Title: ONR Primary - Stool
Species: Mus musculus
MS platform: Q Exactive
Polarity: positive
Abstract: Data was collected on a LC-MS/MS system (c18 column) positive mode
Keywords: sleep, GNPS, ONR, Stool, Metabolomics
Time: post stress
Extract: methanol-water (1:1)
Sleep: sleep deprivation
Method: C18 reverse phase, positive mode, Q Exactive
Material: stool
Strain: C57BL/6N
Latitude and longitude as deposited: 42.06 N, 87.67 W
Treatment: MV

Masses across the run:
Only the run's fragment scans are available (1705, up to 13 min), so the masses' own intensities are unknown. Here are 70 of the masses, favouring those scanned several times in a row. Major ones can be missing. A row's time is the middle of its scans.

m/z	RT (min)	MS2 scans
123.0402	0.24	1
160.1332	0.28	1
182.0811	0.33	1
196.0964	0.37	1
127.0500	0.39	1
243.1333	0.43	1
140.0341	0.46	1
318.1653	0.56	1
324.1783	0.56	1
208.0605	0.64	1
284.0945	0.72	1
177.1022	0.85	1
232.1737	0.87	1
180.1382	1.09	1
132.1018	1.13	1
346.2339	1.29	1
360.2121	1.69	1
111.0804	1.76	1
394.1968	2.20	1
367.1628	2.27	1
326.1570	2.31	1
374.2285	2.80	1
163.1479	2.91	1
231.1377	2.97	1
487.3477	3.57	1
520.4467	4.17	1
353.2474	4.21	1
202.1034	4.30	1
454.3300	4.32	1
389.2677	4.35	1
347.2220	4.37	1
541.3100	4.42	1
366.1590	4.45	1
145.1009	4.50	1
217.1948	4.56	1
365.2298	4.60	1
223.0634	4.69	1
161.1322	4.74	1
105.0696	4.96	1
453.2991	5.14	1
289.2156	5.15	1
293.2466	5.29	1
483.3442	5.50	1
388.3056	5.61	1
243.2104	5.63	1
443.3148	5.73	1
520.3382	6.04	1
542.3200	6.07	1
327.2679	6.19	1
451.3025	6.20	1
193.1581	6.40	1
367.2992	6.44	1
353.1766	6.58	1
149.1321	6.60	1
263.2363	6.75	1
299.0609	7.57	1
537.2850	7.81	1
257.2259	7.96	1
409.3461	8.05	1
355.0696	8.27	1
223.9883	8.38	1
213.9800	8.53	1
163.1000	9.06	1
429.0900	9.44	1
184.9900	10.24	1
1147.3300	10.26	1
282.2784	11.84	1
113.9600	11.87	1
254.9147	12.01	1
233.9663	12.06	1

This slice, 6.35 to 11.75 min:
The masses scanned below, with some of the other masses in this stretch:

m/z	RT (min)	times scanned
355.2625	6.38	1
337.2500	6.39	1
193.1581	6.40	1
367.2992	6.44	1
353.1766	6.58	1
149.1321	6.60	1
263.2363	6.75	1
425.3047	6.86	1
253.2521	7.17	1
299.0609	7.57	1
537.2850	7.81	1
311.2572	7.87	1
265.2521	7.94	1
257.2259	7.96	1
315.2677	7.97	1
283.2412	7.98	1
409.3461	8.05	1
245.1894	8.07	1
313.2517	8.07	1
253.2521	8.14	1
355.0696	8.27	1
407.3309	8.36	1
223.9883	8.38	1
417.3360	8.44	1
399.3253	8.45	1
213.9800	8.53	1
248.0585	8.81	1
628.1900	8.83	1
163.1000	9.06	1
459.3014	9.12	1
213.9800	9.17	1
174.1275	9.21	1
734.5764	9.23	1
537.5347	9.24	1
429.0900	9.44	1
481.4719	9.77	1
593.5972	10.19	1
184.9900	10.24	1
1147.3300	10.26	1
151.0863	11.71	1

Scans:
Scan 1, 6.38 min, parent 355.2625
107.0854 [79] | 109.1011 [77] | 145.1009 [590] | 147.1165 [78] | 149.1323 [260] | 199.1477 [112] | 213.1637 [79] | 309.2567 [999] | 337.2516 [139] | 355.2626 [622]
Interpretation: Neutral losses: CH2O2 (formic acid (or H2O + CO)) to 309.2567. [M+H-2H2O]+ of 12-Ketolithocholic acid (C24H38O4); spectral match. CC(CCC(=O)O)C1CCC2C3CCC4CC(O)CCC4(C)C3CC(=O)C12C The isomer CC(C=CC(=O)O)C1CCC2C3CCC4CC(O)CCC4(C)C3CC(O)C12C fits about as well.

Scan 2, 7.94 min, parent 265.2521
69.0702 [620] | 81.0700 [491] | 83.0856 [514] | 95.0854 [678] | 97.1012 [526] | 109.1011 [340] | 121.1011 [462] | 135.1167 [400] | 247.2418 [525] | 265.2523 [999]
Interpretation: FA 18:1, C18H34O2, [M+H-H2O]+ (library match).

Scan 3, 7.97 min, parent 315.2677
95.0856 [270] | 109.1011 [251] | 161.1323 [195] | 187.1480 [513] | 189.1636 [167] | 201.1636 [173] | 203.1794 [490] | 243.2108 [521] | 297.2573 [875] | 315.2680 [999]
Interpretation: Peaks explained: 297.2573 C22H33+, 243.2108 C18H27+, 187.1480 C14H19+. The ion is C22H35O+. Class: Steroids and steroid derivatives.

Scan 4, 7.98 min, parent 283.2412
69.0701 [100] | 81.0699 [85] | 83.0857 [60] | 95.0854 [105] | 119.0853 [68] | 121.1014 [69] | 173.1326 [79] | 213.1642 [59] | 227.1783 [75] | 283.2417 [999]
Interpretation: Peaks explained: 227.1783 C17H23+, 173.1326 C13H17+, 121.1014 C9H13+, 95.0854 C7H11+, 81.0699 C6H9+, 69.0701 C5H9+. The ion is C21H31+.
Structure candidates, most likely first: Allylestrenol, C=CCC1(O)CCC2C3CCC4=CCCCC4C3CCC21C as [M+H-H2O]+, p=0.06; CC1C=C2CC(O)CCC2(C)C2CCC3(C)C(CCC3(C)O)C12 as [M+H-2H2O]+, p=0.04; other, p=0.90

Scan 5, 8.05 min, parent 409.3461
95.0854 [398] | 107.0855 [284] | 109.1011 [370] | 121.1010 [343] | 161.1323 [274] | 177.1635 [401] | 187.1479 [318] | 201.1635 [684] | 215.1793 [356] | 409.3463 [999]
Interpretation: Fragment formulas: 201.1635 C15H21+, 177.1635 C13H21+, 109.1011 C8H13+, 95.0854 C7H11+. The ion is C29H45O+.

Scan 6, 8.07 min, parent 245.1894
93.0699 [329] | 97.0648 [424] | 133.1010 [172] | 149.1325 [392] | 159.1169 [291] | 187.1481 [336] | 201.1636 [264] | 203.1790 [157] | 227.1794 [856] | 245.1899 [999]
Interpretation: Fragments: 227.1794 C17H23+, 187.1481 C14H19+, 159.1169 C12H15+, 149.1325 C11H17+, 97.0648 C6H9O+, 93.0699 C7H9+. The ion is C17H25O+.

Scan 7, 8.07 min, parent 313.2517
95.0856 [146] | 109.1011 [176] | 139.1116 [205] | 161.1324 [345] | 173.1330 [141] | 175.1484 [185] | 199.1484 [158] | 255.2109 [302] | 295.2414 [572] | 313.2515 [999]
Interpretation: Assigned ions: 295.2414 C22H31+, 255.2109 C19H27+, 161.1324 C12H17+, 139.1116 C9H15O+. The ion is C22H33O+.
Structure candidates, most likely first: CC(C=O)C1CCC2C3=CC=C4CCCCC4(C)C3CCC21C as [M+H]+, p=0.11; CC(C=O)C1CCC2C3CC=C4CC(O)CCC4(C)C3CCC12C as [M+H-H2O]+, p=0.08; CC(=O)C1CCC2C3=CC=C4CC(C)CCC4(C)C3CCC12C as [M+H]+, p=0.04; CC(=O)C1C(C)CC2C3CCC4CC=CCC4(C)C3=CCC21C as [M+H]+, p=0.04; other, p=0.73

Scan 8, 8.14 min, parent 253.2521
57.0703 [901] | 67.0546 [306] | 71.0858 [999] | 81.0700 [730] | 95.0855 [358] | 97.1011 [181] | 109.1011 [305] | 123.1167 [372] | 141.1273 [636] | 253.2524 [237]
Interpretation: Assigned product ions: 81.0700 C6H9+, 71.0858 C5H11+, 57.0703 C4H9+. The ion is C17H33O+. Class: Fatty Acyls.

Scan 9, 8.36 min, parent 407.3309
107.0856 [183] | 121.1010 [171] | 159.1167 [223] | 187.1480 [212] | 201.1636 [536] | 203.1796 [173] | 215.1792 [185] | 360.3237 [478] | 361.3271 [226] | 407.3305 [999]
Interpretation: Assigned ions: 215.1792 C16H23+, 203.1796 C15H23+, 201.1636 C15H21+, 187.1480 C14H19+, 159.1167 C12H15+, 107.0856 C8H11+. The ion is C29H43O+.

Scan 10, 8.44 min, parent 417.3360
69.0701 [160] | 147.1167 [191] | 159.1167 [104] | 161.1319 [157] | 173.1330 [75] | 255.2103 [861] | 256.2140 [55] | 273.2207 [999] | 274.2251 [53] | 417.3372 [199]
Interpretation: [M+H]+ of Tigogenin (C27H44O3); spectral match. CC1CCC2(OC1)OC1CC3C4CCC5CC(O)CCC5(C)C4CCC3(C)C1C2C. Belongs to Prenol lipids.

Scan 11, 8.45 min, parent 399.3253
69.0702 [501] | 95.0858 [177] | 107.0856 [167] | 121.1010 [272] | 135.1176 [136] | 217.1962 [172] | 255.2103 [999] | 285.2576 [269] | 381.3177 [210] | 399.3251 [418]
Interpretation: Peaks explained: 285.2576 C21H33+, 255.2103 C19H27+, 121.1010 C9H13+, 69.0702 C5H9+. C27H43O2+; most likely C27H42O2 as [M+H]+. No structure assigned. Class: Prenol lipids.

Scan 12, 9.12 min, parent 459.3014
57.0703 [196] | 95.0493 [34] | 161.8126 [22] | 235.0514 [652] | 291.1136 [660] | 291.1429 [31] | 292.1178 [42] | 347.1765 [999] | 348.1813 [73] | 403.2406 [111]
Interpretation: Fragment formulas: 347.1765 C20H28O3P+, 291.1136 C16H20O3P+. C28H44O3P+; most likely C28H43O3P as [M+H]+. No structure assigned. Class: Benzene and substituted derivatives.
Structure candidates for C28H43O3P [M+H]+, most likely first: bis(2,4-ditert-butylphenyl) hydrogen phosphite, CC(C)(C)c1ccc(OP(O)Oc2ccc(C(C)(C)C)cc2C(C)(C)C)c(C(C)(C)C)c1, p=0.49; bis(3,5-ditert-butylphenyl) hydrogen phosphite, CC(C)(C)c1cc(OP(O)Oc2cc(C(C)(C)C)cc(C(C)(C)C)c2)cc(C(C)(C)C)c1, p=0.03; bis(3,4-ditert-butylphenyl) hydrogen phosphite, CC(C)(C)c1ccc(OP(O)Oc2ccc(C(C)(C)C)c(C(C)(C)C)c2)cc1C(C)(C)C, p=0.03; other, p=0.45

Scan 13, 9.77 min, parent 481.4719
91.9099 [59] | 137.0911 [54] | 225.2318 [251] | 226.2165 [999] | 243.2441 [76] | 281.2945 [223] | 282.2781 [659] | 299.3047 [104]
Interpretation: Fragment formulas: 282.2781 C18H36NO+, 281.2945 C18H37N2+, 226.2165 C14H28NO+, 225.2318 C14H29N2+. C30H61N2O2+; most likely C30H60N2O2 as [M+H]+. No structure assigned.
Structure candidates for C30H60N2O2 [M+H]+, most likely first: CCCCCCCCCCCCCCCC(=O)NCCNC(=O)CCCCCCCCCCC (in silico), p=0.18; other, p=0.82

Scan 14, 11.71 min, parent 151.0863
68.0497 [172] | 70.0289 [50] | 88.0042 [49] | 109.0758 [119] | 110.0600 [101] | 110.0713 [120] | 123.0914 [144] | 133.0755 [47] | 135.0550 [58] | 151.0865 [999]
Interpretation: Peaks explained: 123.0914 C7H11N2+, 110.0600 C6H8NO+, 109.0758 C6H9N2+, 68.0497 C4H6N+. The ion is C8H11N2O+.

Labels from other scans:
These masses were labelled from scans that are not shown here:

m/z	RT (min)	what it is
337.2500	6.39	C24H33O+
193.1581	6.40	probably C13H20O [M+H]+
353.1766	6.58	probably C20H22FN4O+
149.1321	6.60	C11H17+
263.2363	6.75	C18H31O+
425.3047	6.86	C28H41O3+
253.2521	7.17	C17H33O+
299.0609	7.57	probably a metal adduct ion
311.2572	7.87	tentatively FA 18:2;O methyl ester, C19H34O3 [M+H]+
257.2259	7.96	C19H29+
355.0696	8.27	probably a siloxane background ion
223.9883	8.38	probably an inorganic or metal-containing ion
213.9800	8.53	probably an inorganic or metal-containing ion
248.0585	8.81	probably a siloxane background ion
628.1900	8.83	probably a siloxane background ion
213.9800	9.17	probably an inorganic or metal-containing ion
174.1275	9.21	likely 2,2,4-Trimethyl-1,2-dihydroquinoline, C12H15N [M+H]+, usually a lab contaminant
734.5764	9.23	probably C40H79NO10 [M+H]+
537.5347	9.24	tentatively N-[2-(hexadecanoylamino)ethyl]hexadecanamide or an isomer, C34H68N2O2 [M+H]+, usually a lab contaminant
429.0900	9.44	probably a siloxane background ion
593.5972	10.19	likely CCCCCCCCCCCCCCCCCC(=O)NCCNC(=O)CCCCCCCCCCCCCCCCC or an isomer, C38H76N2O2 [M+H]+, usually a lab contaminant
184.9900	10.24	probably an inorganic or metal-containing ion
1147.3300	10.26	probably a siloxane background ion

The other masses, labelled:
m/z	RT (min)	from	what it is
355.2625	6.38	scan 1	putatively 12-Ketolithocholic acid or an isomer, C24H38O4 [M+H-2H2O]+
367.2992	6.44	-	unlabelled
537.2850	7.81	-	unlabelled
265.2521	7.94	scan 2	putatively FA 18:1, C18H34O2 [M+H-H2O]+
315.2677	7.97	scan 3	C22H35O+
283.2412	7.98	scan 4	C21H31+
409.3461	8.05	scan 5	C29H45O+
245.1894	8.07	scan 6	C17H25O+
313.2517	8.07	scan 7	C22H33O+
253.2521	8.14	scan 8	C17H33O+
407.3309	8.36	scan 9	C29H43O+
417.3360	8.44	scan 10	putatively Tigogenin, C27H44O3 [M+H]+
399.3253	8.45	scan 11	probably C27H42O2 [M+H]+
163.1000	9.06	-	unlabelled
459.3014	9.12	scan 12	probably C28H43O3P [M+H]+
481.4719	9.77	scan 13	probably C30H60N2O2 [M+H]+
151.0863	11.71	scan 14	C8H11N2O+